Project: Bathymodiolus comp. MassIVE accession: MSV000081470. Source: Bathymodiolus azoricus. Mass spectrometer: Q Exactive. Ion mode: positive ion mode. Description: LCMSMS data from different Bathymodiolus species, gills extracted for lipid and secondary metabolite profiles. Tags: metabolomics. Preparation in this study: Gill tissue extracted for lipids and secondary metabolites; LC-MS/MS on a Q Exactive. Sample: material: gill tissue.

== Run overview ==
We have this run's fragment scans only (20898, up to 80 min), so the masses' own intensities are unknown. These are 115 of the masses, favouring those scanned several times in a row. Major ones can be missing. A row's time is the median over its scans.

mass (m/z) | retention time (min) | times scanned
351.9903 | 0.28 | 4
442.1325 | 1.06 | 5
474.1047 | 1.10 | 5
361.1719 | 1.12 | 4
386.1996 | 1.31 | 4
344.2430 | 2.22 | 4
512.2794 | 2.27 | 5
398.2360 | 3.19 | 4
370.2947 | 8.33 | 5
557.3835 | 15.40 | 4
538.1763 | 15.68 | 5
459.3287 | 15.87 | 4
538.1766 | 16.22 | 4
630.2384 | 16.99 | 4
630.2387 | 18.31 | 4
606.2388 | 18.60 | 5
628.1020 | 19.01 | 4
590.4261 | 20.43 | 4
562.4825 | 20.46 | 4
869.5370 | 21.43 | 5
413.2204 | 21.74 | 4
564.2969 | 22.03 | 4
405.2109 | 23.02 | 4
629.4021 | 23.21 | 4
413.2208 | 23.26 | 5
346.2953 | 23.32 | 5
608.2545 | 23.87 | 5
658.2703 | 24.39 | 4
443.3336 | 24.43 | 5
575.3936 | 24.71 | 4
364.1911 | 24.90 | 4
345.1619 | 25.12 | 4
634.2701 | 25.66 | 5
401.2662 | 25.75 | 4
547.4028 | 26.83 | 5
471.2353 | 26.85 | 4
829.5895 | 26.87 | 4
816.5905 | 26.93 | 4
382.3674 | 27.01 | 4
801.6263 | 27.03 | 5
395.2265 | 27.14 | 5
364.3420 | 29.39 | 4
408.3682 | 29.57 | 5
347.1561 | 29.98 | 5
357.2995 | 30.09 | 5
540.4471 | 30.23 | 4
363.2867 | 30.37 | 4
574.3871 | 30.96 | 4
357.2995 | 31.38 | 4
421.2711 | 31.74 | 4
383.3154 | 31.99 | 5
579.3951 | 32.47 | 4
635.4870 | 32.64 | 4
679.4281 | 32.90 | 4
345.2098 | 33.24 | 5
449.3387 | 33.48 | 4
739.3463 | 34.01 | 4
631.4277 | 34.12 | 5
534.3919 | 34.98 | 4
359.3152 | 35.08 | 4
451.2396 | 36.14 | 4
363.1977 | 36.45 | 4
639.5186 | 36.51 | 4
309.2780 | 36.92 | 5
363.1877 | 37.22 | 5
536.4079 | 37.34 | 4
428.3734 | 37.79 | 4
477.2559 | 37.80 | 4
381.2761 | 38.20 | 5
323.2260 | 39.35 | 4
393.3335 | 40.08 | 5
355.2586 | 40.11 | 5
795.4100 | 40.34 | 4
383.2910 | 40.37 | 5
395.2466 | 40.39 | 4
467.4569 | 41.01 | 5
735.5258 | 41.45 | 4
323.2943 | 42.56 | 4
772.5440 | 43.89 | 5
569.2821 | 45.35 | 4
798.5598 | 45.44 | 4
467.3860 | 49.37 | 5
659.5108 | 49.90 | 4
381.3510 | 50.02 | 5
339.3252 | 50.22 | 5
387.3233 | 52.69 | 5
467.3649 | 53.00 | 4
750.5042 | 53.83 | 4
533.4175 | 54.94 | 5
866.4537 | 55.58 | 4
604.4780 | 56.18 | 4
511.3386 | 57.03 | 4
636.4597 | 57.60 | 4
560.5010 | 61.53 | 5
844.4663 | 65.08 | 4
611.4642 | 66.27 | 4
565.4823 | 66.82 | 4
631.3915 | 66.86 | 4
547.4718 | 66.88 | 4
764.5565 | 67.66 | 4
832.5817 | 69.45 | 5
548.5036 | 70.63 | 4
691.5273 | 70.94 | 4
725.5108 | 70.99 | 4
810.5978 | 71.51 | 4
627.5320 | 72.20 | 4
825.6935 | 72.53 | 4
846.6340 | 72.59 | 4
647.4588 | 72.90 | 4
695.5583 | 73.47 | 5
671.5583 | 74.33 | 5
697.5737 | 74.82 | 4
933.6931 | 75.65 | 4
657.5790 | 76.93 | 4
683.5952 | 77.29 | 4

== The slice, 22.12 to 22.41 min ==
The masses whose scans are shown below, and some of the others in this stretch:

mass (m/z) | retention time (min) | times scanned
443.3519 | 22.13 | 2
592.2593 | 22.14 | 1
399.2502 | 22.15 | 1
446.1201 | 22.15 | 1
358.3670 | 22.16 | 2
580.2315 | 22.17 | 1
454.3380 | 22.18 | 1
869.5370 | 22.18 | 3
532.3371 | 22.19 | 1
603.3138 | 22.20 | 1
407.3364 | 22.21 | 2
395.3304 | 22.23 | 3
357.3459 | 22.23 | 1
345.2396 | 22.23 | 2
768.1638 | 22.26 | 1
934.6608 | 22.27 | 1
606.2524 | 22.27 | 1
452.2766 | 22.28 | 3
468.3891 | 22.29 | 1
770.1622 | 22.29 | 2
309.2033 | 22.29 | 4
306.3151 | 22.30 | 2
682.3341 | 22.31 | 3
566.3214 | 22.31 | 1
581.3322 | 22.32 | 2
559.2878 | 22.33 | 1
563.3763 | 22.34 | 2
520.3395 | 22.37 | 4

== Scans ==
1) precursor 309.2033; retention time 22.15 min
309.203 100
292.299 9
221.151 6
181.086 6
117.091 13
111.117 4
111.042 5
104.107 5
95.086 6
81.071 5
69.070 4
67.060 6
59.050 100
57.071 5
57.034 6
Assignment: Tentatively 2,2,4-Trimethyl-1,3-pentadienol diisobutyrate, CC(C)C(=O)OCC(C)(C)C(OC(=O)C(C)C)C(C)C (C16H30O4, [M+Na]+).
Peak formulas, by exact mass:
- 57.034: C3H5O+
- 57.071: C4H9+
- 59.050: C3H7O+
- 69.070: C5H9+
- 81.071: C6H9+
- 95.086: C7H11+
- 111.042: C4H8NaO2+ (loss of C12H22O2)
- 111.117: C8H15+ (loss of C8H15NaO4)
- 117.091: C6H13O2+ (loss of C10H17NaO2)
- 221.151: C12H22NaO2+ (loss of C4H8O2)
- 309.203: precursor
Structure candidates for C16H30O4 [M+Na]+, most likely first:
- 2,2,4-Trimethyl-1,3-pentadienol diisobutyrate, CC(C)C(=O)OCC(C)(C)C(OC(=O)C(C)C)C(C)C (0.50)
- other (0.50)

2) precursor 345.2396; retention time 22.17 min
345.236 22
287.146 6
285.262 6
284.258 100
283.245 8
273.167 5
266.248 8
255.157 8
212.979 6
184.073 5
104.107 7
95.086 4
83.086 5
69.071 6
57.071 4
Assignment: Fragments with one fitting formula: 104.107 C5H14NO+, 83.086 C6H11+, 69.071 C5H9+.

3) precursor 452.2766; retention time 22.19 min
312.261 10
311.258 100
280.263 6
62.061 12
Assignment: Fragments are those of a lysophosphatidylethanolamine. Mass fits LPE 16:1, C21H42NO7P, as [M+H]+.
Peak formulas, by exact mass:
- 62.061: C2H8NO+
- 280.263: C18H34NO+ (loss of C3H9O6P)
- 311.258: C19H35O3+ (loss of C2H8NO4P)

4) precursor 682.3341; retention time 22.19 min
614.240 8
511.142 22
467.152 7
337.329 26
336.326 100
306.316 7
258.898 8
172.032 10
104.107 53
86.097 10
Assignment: Fragments with one fitting formula: 104.107 C5H14NO+, 86.097 C5H12N+.

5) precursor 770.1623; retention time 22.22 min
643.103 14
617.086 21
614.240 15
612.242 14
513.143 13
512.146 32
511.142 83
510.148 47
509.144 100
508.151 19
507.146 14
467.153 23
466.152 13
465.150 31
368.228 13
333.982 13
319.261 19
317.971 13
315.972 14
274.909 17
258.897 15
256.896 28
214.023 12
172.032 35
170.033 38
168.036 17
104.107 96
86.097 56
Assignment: Fragments with one fitting formula: 104.107 C5H14NO+, 86.097 C5H12N+.

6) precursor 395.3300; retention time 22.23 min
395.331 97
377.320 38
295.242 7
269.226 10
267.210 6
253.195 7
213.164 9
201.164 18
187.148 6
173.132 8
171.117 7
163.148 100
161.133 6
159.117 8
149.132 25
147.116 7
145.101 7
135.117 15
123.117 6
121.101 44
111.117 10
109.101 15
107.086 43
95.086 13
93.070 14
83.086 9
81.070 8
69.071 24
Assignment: Composition C28H43O+; not identified further.
Peak formulas, by exact mass:
- 69.071: C5H9+
- 81.070: C6H9+
- 83.086: C6H11+
- 93.070: C7H9+
- 95.086: C7H11+
- 107.086: C8H11+
- 109.101: C8H13+
- 111.117: C8H15+
- 121.101: C9H13+
- 123.117: C9H15+
- 135.117: C10H15+
- 145.101: C11H13+
- 147.116: C11H15+
- 149.132: C11H17+
- 159.117: C12H15+
- 161.133: C12H17+
- 163.148: C12H19+
- 171.117: C13H15+
- 173.132: C13H17+
- 187.148: C14H19+
- 201.164: C15H21+ (loss of C13H22O)
- 213.164: C16H21+ (loss of C12H22O)
- 253.195: C19H25+ (loss of C9H18O)
- 267.210: C20H27+ (loss of C8H16O)
- 295.242: C22H31+ (loss of C6H12O)
- 377.320: C28H41+ (loss of H2O)
- 395.331: precursor

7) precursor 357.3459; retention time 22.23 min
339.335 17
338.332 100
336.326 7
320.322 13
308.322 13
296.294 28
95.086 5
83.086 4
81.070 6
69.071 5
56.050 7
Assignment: Fragments with one fitting formula: 81.070 C6H9+, 56.050 C3H6N+.

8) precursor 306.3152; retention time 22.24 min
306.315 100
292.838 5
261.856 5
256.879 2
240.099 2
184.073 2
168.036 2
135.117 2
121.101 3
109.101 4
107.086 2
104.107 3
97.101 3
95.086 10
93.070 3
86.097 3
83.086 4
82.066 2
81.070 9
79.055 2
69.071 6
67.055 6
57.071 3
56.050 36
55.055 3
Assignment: Ranked ion formulas (unconfirmed): C21H40N+, score 0.84. Under C21H40N+: fragment formulas: 135.117 C10H15+, 121.101 C9H13+, 109.101 C8H13+, 107.086 C8H11+, 97.101 C7H13+, 95.086 C7H11+, 93.070 C7H9+, 86.097 C5H12N+, 83.086 C6H11+, 82.066 C5H8N+, 81.070 C6H9+, 79.055 C6H7+, 69.071 C5H9+, 67.055 C5H7+, 57.071 C4H9+, 56.050 C3H6N+, 55.055 C4H7+.

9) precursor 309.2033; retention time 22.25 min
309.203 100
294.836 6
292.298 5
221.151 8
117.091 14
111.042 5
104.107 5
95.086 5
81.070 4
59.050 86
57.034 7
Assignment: Tentatively 2,2,4-Trimethyl-1,3-pentadienol diisobutyrate, CC(C)C(=O)OCC(C)(C)C(OC(=O)C(C)C)C(C)C (C16H30O4, [M+Na]+).
Peak formulas, by exact mass:
- 57.034: C3H5O+
- 59.050: C3H7O+
- 81.070: C6H9+
- 95.086: C7H11+
- 111.042: C4H8NaO2+ (loss of C12H22O2)
- 117.091: C6H13O2+ (loss of C10H17NaO2)
- 221.151: C12H22NaO2+ (loss of C4H8O2)
- 309.203: precursor
Structure candidates for C16H30O4 [M+Na]+, most likely first:
- 2,2,4-Trimethyl-1,3-pentadienol diisobutyrate, CC(C)C(=O)OCC(C)(C)C(OC(=O)C(C)C)C(C)C (0.51)
- other (0.49)

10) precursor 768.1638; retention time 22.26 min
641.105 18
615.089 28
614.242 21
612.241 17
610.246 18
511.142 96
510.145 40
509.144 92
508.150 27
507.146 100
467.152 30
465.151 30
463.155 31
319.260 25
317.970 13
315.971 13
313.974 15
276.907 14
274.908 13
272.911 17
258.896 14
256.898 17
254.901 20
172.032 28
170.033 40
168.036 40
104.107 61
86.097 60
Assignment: Fragments with one fitting formula: 104.107 C5H14NO+, 86.097 C5H12N+.

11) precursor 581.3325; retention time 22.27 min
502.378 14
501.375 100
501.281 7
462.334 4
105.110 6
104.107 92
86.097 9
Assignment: Fragments with one fitting formula: 104.107 C5H14NO+, 86.097 C5H12N+.

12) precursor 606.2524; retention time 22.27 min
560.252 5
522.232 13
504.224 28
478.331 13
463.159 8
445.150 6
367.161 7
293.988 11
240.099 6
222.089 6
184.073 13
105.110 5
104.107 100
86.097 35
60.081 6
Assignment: Fragments with one fitting formula: 104.107 C5H14NO+, 86.097 C5H12N+, 60.081 C3H10N+. Ranked ion formulas (unconfirmed): C28H41NNaO12+, score 0.17.

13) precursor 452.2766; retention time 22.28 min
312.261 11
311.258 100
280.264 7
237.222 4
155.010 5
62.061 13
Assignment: [M+H]+ of LPE 16:1, C21H42NO7P (rule-based lipid annotation).
Peak formulas, by exact mass:
- 62.061: C2H8NO+
- 155.010: C3H8O5P+
- 237.222: C16H29O+
- 280.264: C18H34NO+ (loss of C3H9O6P)
- 311.258: C19H35O3+ (loss of C2H8NO4P)

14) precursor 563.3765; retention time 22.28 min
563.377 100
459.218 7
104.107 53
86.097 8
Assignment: Fragments with one fitting formula: 104.107 C5H14NO+, 86.097 C5H12N+.

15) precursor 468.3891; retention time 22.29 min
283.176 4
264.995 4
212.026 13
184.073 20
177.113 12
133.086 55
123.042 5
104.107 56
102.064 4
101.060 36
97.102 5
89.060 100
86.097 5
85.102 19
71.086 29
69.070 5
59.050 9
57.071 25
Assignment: Ion formula probably C24H54NO7+.
Peak formulas, by exact mass:
- 57.071: C4H9+
- 59.050: C3H7O+
- 69.070: C5H9+
- 71.086: C5H11+
- 85.102: C6H13+
- 97.102: C7H13+
- 101.060: C5H9O2+
- 283.176: C12H27O7+ (loss of C12H27N)

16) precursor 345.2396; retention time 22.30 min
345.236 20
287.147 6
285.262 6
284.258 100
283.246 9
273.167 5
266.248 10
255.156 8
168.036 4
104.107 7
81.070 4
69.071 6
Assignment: Fragments with one fitting formula: 104.107 C5H14NO+, 69.071 C5H9+.

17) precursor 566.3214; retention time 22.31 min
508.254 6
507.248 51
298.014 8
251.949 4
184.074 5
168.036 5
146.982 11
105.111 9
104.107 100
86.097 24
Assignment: Probably LPC 20:4, C28H50NO7P, as [M+Na]+.
Peak formulas, by exact mass:
- 86.097: C5H12N+
- 104.107: C5H14NO+
- 146.982: C2H5NaO4P+
- 507.248: C25H41NaO7P+ (loss of C3H9N)

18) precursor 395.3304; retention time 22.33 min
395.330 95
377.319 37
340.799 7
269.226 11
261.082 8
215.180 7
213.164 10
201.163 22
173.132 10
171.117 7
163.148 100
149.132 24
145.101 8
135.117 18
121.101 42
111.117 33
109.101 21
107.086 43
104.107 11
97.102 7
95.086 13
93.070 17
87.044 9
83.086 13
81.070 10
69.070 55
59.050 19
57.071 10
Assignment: Composition C28H43O+; not identified further.
Peak formulas, by exact mass:
- 57.071: C4H9+
- 59.050: C3H7O+
- 69.070: C5H9+
- 81.070: C6H9+
- 83.086: C6H11+
- 93.070: C7H9+
- 95.086: C7H11+
- 97.102: C7H13+
- 107.086: C8H11+
- 109.101: C8H13+
- 111.117: C8H15+
- 121.101: C9H13+
- 135.117: C10H15+
- 145.101: C11H13+
- 149.132: C11H17+
- 163.148: C12H19+
- 171.117: C13H15+
- 173.132: C13H17+
- 201.163: C15H21+ (loss of C13H22O)
- 213.164: C16H21+ (loss of C12H22O)
- 215.180: C16H23+ (loss of C12H20O)
- 269.226: C20H29+ (loss of C8H14O)
- 395.330: precursor

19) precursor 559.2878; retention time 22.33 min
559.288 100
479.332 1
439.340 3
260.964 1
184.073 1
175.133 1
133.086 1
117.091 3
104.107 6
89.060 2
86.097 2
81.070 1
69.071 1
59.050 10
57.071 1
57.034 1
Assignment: Fragments with one fitting formula: 117.091 C6H13O2+, 104.107 C5H14NO+, 89.060 C4H9O2+, 86.097 C5H12N+, 81.070 C6H9+, 69.071 C5H9+, 59.050 C3H7O+, 57.071 C4H9+, 57.034 C3H5O+.

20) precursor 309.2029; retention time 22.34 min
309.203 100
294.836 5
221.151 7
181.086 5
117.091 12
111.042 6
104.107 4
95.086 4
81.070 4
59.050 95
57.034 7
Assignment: Tentatively 2,2,4-Trimethyl-1,3-pentadienol diisobutyrate, CC(C)C(=O)OCC(C)(C)C(OC(=O)C(C)C)C(C)C (C16H30O4, [M+Na]+).
Peak formulas, by exact mass:
- 57.034: C3H5O+
- 59.050: C3H7O+
- 81.070: C6H9+
- 95.086: C7H11+
- 111.042: C4H8NaO2+ (loss of C12H22O2)
- 117.091: C6H13O2+ (loss of C10H17NaO2)
- 221.151: C12H22NaO2+ (loss of C4H8O2)
- 309.203: precursor
Structure candidates for C16H30O4 [M+Na]+, most likely first:
- 2,2,4-Trimethyl-1,3-pentadienol diisobutyrate, CC(C)C(=O)OCC(C)(C)C(OC(=O)C(C)C)C(C)C (0.51)
- other (0.49)

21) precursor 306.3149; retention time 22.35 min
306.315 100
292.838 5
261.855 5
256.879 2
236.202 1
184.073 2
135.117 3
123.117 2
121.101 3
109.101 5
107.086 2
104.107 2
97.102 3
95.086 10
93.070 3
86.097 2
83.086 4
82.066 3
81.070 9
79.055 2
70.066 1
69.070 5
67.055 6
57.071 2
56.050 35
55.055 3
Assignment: Ranked ion formulas (unconfirmed): C21H40N+, score 0.79. Under C21H40N+: assigned product ions: 135.117 C10H15+, 123.117 C9H15+, 121.101 C9H13+, 109.101 C8H13+, 107.086 C8H11+, 97.102 C7H13+, 95.086 C7H11+, 93.070 C7H9+, 86.097 C5H12N+, 83.086 C6H11+, 82.066 C5H8N+, 81.070 C6H9+, 79.055 C6H7+, 70.066 C4H8N+, 69.070 C5H9+, 67.055 C5H7+, 57.071 C4H9+, 56.050 C3H6N+, 55.055 C4H7+.

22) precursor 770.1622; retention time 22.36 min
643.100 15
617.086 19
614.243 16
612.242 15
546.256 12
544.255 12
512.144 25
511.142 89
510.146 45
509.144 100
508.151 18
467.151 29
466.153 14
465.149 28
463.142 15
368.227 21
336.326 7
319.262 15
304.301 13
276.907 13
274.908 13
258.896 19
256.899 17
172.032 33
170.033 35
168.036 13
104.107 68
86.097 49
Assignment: Fragments with one fitting formula: 104.107 C5H14NO+, 86.097 C5H12N+.

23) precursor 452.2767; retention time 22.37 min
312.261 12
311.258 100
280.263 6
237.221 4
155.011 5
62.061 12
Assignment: lysophosphatidylethanolamine; LPE 16:1; C21H42NO7P; [M+H]+.
Peak formulas, by exact mass:
- 62.061: C2H8NO+
- 155.011: C3H8O5P+
- 237.221: C16H29O+
- 280.263: C18H34NO+ (loss of C3H9O6P)
- 311.258: C19H35O3+ (loss of C2H8NO4P)

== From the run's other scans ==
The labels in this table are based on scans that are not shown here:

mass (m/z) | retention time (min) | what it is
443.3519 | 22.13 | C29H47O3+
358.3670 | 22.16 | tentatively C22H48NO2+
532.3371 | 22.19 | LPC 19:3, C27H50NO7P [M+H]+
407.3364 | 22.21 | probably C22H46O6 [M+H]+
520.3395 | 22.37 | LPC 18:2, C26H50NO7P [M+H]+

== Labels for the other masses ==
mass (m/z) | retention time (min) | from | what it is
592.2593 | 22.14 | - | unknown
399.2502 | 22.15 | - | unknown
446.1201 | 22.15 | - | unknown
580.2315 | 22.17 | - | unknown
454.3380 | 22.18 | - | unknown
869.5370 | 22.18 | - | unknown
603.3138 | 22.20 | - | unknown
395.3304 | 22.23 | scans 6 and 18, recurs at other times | C28H43O+ (perhaps background, or a peak's tail)
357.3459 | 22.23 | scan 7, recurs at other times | unknown (perhaps background, or a peak's tail)
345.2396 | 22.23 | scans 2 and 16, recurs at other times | unknown (perhaps background, or a peak's tail)
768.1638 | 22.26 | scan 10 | unknown
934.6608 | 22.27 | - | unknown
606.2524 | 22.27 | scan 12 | unknown
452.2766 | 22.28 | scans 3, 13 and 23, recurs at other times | LPE 16:1, C21H42NO7P [M+H]+ (perhaps background, or a peak's tail)
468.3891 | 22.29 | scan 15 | tentatively C24H54NO7+
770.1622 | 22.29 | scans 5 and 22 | unknown
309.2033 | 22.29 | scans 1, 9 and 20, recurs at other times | tentatively 2,2,4-Trimethyl-1,3-pentadienol diisobutyrate, C16H30O4 [M+Na]+, usually a lab contaminant (perhaps background, or a peak's tail)
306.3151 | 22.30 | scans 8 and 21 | unknown
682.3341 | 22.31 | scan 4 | unknown
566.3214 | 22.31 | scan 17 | likely LPC 20:4, C28H50NO7P [M+Na]+
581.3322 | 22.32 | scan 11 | unknown
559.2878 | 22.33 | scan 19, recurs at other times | unknown (perhaps background, or a peak's tail)
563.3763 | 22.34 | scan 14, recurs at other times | unknown (perhaps background, or a peak's tail)